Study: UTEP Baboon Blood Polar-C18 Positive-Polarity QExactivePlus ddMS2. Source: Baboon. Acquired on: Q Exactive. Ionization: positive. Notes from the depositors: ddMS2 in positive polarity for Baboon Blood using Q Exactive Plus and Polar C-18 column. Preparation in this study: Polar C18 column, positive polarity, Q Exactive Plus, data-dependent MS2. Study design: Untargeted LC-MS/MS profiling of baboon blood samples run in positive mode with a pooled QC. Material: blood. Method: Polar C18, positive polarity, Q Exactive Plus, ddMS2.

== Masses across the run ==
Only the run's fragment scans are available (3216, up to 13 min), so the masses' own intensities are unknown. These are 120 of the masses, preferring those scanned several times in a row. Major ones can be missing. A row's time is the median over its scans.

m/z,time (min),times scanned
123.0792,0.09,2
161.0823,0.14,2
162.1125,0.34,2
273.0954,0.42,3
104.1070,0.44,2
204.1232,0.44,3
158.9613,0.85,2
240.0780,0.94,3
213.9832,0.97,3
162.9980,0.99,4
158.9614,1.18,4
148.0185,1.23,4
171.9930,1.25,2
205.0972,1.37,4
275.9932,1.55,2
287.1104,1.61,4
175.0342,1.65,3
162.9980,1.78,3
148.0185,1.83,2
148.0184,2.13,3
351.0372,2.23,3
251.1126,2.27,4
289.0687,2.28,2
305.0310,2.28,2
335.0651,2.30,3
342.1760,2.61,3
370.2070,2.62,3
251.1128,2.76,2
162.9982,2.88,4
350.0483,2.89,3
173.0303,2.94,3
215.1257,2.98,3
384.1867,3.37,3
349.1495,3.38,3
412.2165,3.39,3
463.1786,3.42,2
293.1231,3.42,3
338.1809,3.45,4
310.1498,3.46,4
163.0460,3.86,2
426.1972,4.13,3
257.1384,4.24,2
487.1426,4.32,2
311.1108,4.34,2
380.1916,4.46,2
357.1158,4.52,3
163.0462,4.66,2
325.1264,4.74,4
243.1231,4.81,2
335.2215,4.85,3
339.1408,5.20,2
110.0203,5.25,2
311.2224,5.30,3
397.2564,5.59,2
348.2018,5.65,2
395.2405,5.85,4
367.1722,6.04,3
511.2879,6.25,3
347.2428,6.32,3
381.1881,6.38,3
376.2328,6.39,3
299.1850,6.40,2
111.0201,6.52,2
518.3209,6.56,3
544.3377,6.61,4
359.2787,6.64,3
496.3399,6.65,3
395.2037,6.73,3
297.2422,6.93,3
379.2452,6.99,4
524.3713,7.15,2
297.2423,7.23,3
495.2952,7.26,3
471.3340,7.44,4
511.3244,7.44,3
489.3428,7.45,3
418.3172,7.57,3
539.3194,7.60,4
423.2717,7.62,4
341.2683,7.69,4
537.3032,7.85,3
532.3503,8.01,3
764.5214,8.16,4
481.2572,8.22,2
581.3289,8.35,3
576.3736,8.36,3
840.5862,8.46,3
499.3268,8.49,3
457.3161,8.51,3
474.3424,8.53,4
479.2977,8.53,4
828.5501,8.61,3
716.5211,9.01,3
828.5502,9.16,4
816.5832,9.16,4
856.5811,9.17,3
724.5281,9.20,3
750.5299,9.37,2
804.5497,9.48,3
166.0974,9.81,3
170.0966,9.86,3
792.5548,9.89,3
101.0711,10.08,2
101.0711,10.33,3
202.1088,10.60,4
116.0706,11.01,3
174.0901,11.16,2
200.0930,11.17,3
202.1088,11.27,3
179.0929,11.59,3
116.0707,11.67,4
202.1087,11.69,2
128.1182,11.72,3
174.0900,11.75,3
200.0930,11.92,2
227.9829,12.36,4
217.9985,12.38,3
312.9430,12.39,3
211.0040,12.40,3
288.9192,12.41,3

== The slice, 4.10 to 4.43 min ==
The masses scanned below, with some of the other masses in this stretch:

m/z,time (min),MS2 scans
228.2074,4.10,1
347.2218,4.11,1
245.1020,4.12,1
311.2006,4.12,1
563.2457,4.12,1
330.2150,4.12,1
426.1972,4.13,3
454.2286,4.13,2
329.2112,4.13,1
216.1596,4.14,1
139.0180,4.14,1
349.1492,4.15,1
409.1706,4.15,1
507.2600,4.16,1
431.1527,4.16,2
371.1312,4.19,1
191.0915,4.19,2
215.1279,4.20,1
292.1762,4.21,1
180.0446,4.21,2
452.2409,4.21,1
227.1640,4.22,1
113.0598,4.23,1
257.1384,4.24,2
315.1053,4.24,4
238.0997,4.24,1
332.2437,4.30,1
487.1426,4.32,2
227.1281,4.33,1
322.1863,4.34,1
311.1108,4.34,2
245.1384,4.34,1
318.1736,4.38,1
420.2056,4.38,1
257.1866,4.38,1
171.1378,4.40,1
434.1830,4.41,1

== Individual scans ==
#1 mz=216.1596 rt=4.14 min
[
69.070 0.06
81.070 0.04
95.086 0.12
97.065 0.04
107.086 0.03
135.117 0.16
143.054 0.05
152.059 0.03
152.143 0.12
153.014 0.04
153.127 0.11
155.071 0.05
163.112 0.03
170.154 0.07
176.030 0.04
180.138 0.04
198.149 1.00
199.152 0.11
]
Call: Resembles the [M+H]+ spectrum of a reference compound (CCCC(C)CC(CN)CC(=O)O, m/z 188.1645); the precursor differs by +CO. Ion C11H22NO3+, neutral C11H21NO3. The scaffold is a hypothesis.
Peak assignments: 69.070: C5H9+ (C6H13NO3 lost) | 81.070: C6H9+ (C5H13NO3 lost) | 95.086: C7H11+ (C4H11NO3 lost) | 97.065: C6H9O+ (C5H13NO2 lost) | 107.086: C8H11+ | 135.117: C10H15+ | 152.143: C10H18N+ (CH2O2 + H2O lost) | 153.127: C10H17O+ (CH5NO2 lost) | 163.112: C11H15O+ (2 H2O + NH3 lost) | 170.154: C10H20NO+ (CH2O2 lost) | 180.138: C11H18NO+ (2 H2O lost) | 198.149: C11H20NO2+ (H2O lost)

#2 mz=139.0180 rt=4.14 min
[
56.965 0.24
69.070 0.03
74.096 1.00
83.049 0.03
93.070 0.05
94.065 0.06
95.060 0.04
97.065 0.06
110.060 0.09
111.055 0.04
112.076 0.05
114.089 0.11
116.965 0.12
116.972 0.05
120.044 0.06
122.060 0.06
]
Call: No confident formula. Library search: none.

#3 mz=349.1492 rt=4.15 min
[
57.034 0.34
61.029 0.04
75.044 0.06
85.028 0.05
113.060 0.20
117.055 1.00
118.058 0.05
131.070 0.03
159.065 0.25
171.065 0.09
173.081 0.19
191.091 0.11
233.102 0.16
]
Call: Ion formula probably C15H25O9+. Estimated probability 0.85.
Peak assignments: 57.034: C3H5O+ | 61.029: C2H5O2+ | 75.044: C3H7O2+ | 85.028: C4H5O2+ | 113.060: C6H9O2+ | 117.055: C5H9O3+ | 159.065: C7H11O4+ (C8H14O5 lost) | 171.065: C8H11O4+ (C7H14O5 lost) | 173.081: C8H13O4+ (C7H12O5 lost) | 191.091: C8H15O5+ (C7H10O4 lost) | 233.102: C10H17O6+ (C5H8O3 lost)

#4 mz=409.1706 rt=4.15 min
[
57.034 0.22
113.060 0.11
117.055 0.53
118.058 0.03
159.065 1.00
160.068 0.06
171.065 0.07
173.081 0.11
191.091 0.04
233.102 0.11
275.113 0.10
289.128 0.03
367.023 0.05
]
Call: The ion is C17H29O11+. Estimated probability 0.99.
Peak assignments: 57.034: C3H5O+ | 113.060: C6H9O2+ | 117.055: C5H9O3+ | 159.065: C7H11O4+ | 171.065: C8H11O4+ | 173.081: C8H13O4+ | 233.102: C10H17O6+ (C7H12O5 lost) | 275.113: C12H19O7+ (C5H10O4 lost)

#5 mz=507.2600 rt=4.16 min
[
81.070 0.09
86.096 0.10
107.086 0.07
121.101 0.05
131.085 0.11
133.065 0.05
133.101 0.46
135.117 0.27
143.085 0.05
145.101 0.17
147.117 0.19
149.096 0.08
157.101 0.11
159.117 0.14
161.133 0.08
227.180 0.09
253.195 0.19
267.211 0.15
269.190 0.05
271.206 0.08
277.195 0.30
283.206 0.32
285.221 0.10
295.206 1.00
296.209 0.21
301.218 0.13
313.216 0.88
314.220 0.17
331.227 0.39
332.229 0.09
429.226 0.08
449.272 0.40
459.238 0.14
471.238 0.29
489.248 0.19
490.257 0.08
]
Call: The ion is C27H39O9+. Estimated probability 0.92.
Chance of each structure: Cortolone-3-glucuronide, CC12CC(OC3OC(C(=O)O)C(O)C(O)C3O)CCC1CCC1C2C(=O)CC2(C)C1CCC2(O)C(O)CO as [M+H-2H2O]+ (0.18) | CC12CCC(OC3OC(C(=O)O)C(O)C(O)C3O)CC1CCC1C2C(O)CC2(C)C1CCC2(O)C(=O)CO as [M+H-2H2O]+ (0.11) | CC12CC(=O)C3C(CCC4CC(OC5OC(C(=O)O)C(O)C(O)C5O)CCC43C)C1CCC2C(=O)CO as [M+H-H2O]+ (0.06) | CC12CC(=O)C3C(CCC4CC(O)CCC43C)C1CCC2C(=O)COC1OC(C(=O)O)C(O)C(O)C1O as [M+H-H2O]+ (0.04) | not listed (0.61)
Peak assignments: 81.070: C6H9+ | 107.086: C8H11+ | 121.101: C9H13+ | 131.085: C10H11+ | 133.065: C9H9O+ | 133.101: C10H13+ | 135.117: C10H15+ | 143.085: C11H11+ | 145.101: C11H13+ | 147.117: C11H15+ | 149.096: C10H13O+ | 157.101: C12H13+ | 159.117: C12H15+ | 161.133: C12H17+ | 227.180: C17H23+ | 253.195: C19H25+ | 267.211: C20H27+ | 269.190: C19H25O+ | 271.206: C19H27O+ | 277.195: C21H25+ | 283.206: C20H27O+ | 285.221: C20H29O+ | 295.206: C21H27O+ | 313.216: C21H29O2+ (C6H10O7 lost) | 331.227: C21H31O3+ (C6H8O6 lost) | 429.226: C25H33O6+ (C2H6O3 lost) | 459.238: C26H35O7+ (CH4O2 lost) | 471.238: C27H35O7+ (2 H2O lost) | 489.248: C27H37O8+ (H2O lost)

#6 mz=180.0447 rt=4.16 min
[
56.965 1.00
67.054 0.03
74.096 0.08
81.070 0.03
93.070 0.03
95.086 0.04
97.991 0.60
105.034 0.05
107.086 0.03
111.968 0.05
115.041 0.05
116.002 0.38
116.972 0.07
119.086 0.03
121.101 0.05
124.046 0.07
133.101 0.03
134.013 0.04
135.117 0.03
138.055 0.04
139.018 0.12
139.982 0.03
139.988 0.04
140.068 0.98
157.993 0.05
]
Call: No confident formula. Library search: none.

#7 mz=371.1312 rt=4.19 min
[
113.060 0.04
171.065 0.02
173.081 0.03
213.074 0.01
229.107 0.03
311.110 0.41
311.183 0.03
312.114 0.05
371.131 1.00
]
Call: Ion C15H24NaO9+, likely [M+Na]+ of C15H24O9; structure open. Estimated probability 0.98.
Peak assignments: 113.060: C6H9O2+ | 173.081: C8H13O4+ (C7H11NaO5 lost) | 229.107: C11H17O5+ (C4H7NaO4 lost) | 311.110: C13H20NaO7+ (C2H4O2 lost) | 371.131: precursor

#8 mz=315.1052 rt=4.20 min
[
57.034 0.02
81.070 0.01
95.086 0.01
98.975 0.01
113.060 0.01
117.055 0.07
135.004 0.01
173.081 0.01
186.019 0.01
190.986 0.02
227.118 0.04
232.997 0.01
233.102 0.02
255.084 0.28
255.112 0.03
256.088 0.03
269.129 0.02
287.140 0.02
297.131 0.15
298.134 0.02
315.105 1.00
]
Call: Ion formula probably C12H20NaO8+. A better scan would help confirm this. Estimated probability 0.76.
Peak assignments: 57.034: C3H5O+ | 81.070: C6H9+ | 117.055: C5H9O3+ (C7H11NaO5 lost) | 173.081: C8H13O4+ (C4H7NaO4 lost) | 233.102: C10H17O6+ (C2H3NaO2 lost) | 255.084: C10H16NaO6+ (C2H4O2 lost) | 315.105: precursor

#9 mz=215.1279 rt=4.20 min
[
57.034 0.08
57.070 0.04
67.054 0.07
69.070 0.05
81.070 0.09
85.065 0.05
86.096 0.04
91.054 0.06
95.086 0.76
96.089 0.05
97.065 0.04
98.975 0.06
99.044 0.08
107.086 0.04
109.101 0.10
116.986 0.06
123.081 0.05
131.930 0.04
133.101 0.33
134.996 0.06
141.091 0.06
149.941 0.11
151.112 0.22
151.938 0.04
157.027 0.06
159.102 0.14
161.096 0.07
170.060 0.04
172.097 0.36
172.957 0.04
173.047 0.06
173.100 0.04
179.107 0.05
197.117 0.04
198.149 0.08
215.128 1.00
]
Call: Ion C11H19O4+, likely [M+H]+ of C11H18O4; structure open. Estimated probability 0.93.
Peak assignments: 57.034: C3H5O+ (C8H14O3 lost) | 57.070: C4H9+ (C7H10O4 lost) | 67.054: C5H7+ (C6H12O4 lost) | 69.070: C5H9+ (C6H10O4 lost) | 81.070: C6H9+ (C5H10O4 lost) | 85.065: C5H9O+ (C6H10O3 lost) | 91.054: C7H7+ | 95.086: C7H11+ (C4H8O4 lost) | 97.065: C6H9O+ (C5H10O3 lost) | 99.044: C5H7O2+ (C6H12O2 lost) | 107.086: C8H11+ (C3H8O4 lost) | 109.101: C8H13+ (C3H6O4 lost) | 123.081: C8H11O+ (C3H8O3 lost) | 133.101: C10H13+ | 141.091: C8H13O2+ (C3H6O2 lost) | 151.112: C10H15O+ (CH2O2 + H2O lost) | 159.102: C8H15O3+ (C3H4O lost) | 161.096: C11H13O+ (3 H2O lost) | 179.107: C11H15O2+ (2 H2O lost) | 197.117: C11H17O3+ (H2O lost) | 215.128: precursor

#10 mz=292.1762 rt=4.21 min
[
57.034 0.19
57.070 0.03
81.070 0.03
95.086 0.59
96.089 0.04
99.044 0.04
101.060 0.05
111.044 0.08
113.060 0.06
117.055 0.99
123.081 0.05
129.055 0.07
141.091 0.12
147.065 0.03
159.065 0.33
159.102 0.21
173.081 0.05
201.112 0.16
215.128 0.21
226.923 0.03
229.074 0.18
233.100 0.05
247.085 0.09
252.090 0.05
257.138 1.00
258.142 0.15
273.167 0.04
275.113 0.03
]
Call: Neutral losses: H2O + NH3 to 257.138, C3H9NO2 to 201.112. Low-mass fragments fit 159.102 C8H15O3+, 159.065 C7H11O4+, 141.091 C8H13O2+, 129.055 C6H9O3+, 117.055 C5H9O3+, 113.060 C6H9O2+, 95.086 C7H11+, 57.034 C3H5O+. Candidate ion formulas, none certain: C13H26NO6+, score 0.28. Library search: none.

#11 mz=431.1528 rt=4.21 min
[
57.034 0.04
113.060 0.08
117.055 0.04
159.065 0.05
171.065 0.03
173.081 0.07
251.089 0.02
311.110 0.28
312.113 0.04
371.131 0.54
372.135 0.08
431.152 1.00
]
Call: Ion C17H28NaO11+, likely [M+Na]+ of C17H28O11; structure open. Estimated probability 0.96.
Chance of each structure for C17H28O11 [M+Na]+: CC(=O)OCC(COCC(CO)OCC(COC(C)=O)OC(C)=O)OC(C)=O (0.20) | CC(=O)OCC(COCC(O)COCC(COC(C)=O)OC(C)=O)OC(C)=O (in silico) (0.13) | CC(=O)OCC(COCC(CO)OC(C)=O)OCC(COC(C)=O)OC(C)=O (0.09) | not listed (0.58)
Peak assignments: 57.034: C3H5O+ | 113.060: C6H9O2+ | 117.055: C5H9O3+ | 159.065: C7H11O4+ | 171.065: C8H11O4+ | 173.081: C8H13O4+ | 251.089: C11H16NaO5+ (C6H12O6 lost) | 311.110: C13H20NaO7+ (C4H8O4 lost) | 371.131: C15H24NaO9+ (C2H4O2 lost) | 431.152: precursor

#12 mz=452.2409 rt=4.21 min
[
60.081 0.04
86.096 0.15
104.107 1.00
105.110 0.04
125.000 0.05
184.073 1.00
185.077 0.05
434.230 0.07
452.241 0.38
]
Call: Ion C20H39NO8P+, likely [M+H]+ of C20H38NO8P; structure open. Estimated probability 0.84.
Peak assignments: 60.081: C3H10N+ | 86.096: C5H12N+ | 104.107: C5H14NO+ | 125.000: C2H6O4P+ | 184.073: C5H15NO4P+ | 434.230: C20H37NO7P+ (H2O lost) | 452.241: precursor

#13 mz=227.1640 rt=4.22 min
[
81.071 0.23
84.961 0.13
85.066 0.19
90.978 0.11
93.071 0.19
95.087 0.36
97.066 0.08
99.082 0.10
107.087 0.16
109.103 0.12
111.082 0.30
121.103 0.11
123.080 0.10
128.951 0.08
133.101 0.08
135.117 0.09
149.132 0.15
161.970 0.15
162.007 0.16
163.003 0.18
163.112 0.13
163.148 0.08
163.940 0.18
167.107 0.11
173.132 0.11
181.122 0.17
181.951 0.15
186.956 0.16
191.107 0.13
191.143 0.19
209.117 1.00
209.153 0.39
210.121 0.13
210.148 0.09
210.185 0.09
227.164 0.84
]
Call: Ion formula probably C13H23O3+. This spectrum alone may not be enough to confirm it.

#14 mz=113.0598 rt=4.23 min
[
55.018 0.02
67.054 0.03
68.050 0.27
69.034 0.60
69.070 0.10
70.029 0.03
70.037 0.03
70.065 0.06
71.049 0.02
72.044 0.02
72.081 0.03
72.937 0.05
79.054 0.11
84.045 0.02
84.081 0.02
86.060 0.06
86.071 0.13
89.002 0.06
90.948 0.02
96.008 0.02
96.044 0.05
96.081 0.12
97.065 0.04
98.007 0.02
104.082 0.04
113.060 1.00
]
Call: Neutral losses: CO2 to 69.070. Low-mass fragments fit 97.065 C6H9O+, 79.054 C6H7+, 70.029 C3H4NO+, 69.070 C5H9+, 69.034 C4H5O+, 68.050 C4H6N+. No confident formula. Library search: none.

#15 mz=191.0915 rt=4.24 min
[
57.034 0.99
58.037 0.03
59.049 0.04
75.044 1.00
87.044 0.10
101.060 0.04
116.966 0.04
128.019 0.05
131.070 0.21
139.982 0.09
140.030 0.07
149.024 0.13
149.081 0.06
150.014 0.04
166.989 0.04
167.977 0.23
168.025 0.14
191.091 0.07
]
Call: Ion C8H15O5+, likely [M+H]+ of C8H14O5; structure open. Estimated probability 0.78.
Peak assignments: 57.034: C3H5O+ (C5H10O4 lost) | 75.044: C3H7O2+ (C5H8O3 lost) | 87.044: C4H7O2+ (C4H8O3 lost) | 131.070: C6H11O3+ (C2H4O2 lost) | 149.081: C6H13O4+ (C2H2O lost) | 191.091: precursor

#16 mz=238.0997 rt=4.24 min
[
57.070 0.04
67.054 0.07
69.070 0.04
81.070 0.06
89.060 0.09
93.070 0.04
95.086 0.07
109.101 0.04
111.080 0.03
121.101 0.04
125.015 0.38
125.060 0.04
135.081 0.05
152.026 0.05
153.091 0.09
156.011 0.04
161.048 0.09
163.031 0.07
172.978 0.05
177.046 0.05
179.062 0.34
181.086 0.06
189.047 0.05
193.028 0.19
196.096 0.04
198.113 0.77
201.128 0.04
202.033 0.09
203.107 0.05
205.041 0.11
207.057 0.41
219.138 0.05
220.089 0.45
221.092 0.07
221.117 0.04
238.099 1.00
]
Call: [M+H]+ of C13H16ClNO, probably Ketamine, CNC1(c2ccccc2Cl)CCCCC1=O. Estimated probability 0.81. Likely class: Benzene and substituted derivatives.
Chance of each structure for C13H16ClNO [M+H]+: Ketamine, CNC1(c2ccccc2Cl)CCCCC1=O (0.81) | 1-(2-Chloro-N-methylbenzimidoyl)cyclopentanol, CN=C(c1ccccc1Cl)C1(O)CCCC1 (0.05) | 1-(2-chlorophenyl)-2-methyliminocyclohexan-1-ol, CN=C1CCCCC1(O)c1ccccc1Cl (0.04) | not listed (0.10)
Peak assignments: 57.070: C4H9+ (C9H8ClNO lost) | 67.054: C5H7+ (C8H10ClNO lost) | 69.070: C5H9+ (C8H8ClNO lost) | 81.070: C6H9+ (C7H8ClNO lost) | 93.070: C7H9+ (C6H8ClNO lost) | 95.086: C7H11+ (C6H6ClNO lost) | 109.101: C8H13+ (C5H4ClNO lost) | 111.080: C7H11O+ (C6H6ClN lost) | 121.101: C9H13+ (C4H4ClNO lost) | 125.015: C7H6Cl+ chlorobenzyl | 135.081: C9H11O+ (C4H6ClN lost) | 152.026: C8H7ClN+ (C5H10O lost) | 163.031: C10H8Cl+ (C3H9NO lost) | 177.046: C11H10Cl+ (C2H7NO lost) | 179.062: C11H12Cl+ (C2H5NO lost) | 189.047: C12H10Cl+ | 207.057: C12H12ClO+ (CH5N lost) | 220.089: C13H15ClN+ (H2O lost) | 238.099: precursor

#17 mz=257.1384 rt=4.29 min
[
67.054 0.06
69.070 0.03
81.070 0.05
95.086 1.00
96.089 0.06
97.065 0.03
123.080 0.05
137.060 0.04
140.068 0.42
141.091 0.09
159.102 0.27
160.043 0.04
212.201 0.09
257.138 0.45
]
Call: Ion formula probably C13H21O5+. Estimated probability 0.72.
Peak assignments: 67.054: C5H7+ (C8H14O5 lost) | 81.070: C6H9+ (C7H12O5 lost) | 95.086: C7H11+ (C6H10O5 lost) | 123.080: C8H11O+ (C5H10O4 lost) | 137.060: C8H9O2+ (C5H12O3 lost) | 141.091: C8H13O2+ (C5H8O3 lost) | 159.102: C8H15O3+ (C5H6O2 lost) | 257.138: precursor

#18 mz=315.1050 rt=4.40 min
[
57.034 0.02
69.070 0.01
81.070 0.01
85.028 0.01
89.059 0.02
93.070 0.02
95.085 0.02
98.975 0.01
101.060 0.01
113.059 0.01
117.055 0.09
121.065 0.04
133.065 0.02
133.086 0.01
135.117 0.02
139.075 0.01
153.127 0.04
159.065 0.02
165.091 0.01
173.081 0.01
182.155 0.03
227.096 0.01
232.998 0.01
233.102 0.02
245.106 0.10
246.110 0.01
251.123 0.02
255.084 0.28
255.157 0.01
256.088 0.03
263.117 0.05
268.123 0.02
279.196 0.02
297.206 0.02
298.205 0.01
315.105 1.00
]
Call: Ion C12H20NaO8+, likely [M+Na]+ of C12H20O8; structure open. Estimated probability 0.98. Likely class: Glycerolipids.
Chance of each structure for C12H20O8 [M+Na]+: [3-(2,3-diacetyloxypropoxy)-2-hydroxypropyl] acetate, CC(=O)OCC(O)COCC(COC(C)=O)OC(C)=O (0.15) | CC(=O)OCC(COCC(CO)OC(C)=O)OC(C)=O (0.11) | [3-acetyloxy-2-(2-acetyloxy-1-methoxyethoxy)propyl] acetate, COC(COC(C)=O)OC(COC(C)=O)COC(C)=O (0.04) | [2-(2,3-diacetyloxypropoxy)-3-hydroxypropyl] acetate, CC(=O)OCC(CO)OCC(COC(C)=O)OC(C)=O (0.04) | not listed (0.66)
Peak assignments: 57.034: C3H5O+ | 81.070: C6H9+ | 89.059: C4H9O2+ | 93.070: C7H9+ | 95.085: C7H11+ | 101.060: C5H9O2+ | 113.059: C6H9O2+ | 117.055: C5H9O3+ (C7H11NaO5 lost) | 121.065: C8H9O+ | 133.065: C9H9O+ | 133.086: C6H13O3+ (C6H7NaO5 lost) | 135.117: C10H15+ (C2H5NaO8 lost) | 153.127: C10H17O+ (C2H3NaO7 lost) | 159.065: C7H11O4+ (C5H9NaO4 lost) | 165.091: C10H13O2+ | 233.102: C10H17O6+ (C2H3NaO2 lost) | 255.084: C10H16NaO6+ (C2H4O2 lost) | 315.105: precursor

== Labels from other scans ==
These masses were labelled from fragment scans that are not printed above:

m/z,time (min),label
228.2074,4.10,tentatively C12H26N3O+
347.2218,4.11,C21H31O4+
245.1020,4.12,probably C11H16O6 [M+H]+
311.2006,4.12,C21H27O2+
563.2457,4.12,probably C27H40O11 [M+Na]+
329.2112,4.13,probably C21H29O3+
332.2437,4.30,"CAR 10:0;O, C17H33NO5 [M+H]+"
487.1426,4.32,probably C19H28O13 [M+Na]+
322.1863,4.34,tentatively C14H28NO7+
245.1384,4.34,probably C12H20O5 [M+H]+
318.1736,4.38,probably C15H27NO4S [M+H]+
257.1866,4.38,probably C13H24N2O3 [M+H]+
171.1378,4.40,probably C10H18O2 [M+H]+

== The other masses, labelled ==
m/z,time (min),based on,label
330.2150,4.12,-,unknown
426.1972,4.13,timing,probably [M+NH4]+ of the molecule that gives 431.1527 (C17H28O11)
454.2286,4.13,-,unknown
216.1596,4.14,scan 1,probably C11H21NO3 [M+H]+
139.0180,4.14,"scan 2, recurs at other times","unknown (perhaps background, or a peak's tail)"
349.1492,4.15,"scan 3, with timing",probably [M+H]+ of the molecule that gives 371.1312 (C15H24O9)
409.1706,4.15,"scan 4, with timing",probably [M+H]+ of the molecule that gives 431.1527 (C17H28O11)
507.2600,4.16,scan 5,C27H39O9+
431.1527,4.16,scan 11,probably C17H28O11 [M+Na]+
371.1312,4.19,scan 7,probably C15H24O9 [M+Na]+
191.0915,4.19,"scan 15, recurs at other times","probably C8H14O5 [M+H]+ (perhaps background, or a peak's tail)"
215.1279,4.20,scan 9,probably C11H18O4 [M+H]+
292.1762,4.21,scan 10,unknown
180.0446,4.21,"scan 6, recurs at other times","unknown (perhaps background, or a peak's tail)"
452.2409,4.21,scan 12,probably C20H38NO8P [M+H]+
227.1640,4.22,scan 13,tentatively C13H23O3+
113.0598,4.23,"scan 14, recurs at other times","unknown (perhaps background, or a peak's tail)"
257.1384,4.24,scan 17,tentatively C13H21O5+
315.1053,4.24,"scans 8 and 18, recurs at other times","probably C12H20O8 [M+Na]+ (perhaps background, or a peak's tail)"
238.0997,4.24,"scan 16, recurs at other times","likely Ketamine, C13H16ClNO [M+H]+ (perhaps background, or a peak's tail)"
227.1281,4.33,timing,probably [M+H-H2O]+ of the molecule that gives 245.1384 (C12H20O5)
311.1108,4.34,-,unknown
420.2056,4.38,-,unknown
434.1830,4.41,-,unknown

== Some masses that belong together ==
- At 4.16 min, 3 masses probably come from one molecule, C17H28O11: 431.1527 [M+Na]+, 409.1706 [M+H]+ and 426.1972 [M+NH4]+.
- At 4.19 min, 2 masses probably come from one molecule, C15H24O9: 371.1312 [M+Na]+ and 349.1492 [M+H]+.
- At 4.34 min, 2 masses probably come from one molecule, C12H20O5: 245.1384 [M+H]+ and 227.1281 [M+H-H2O]+.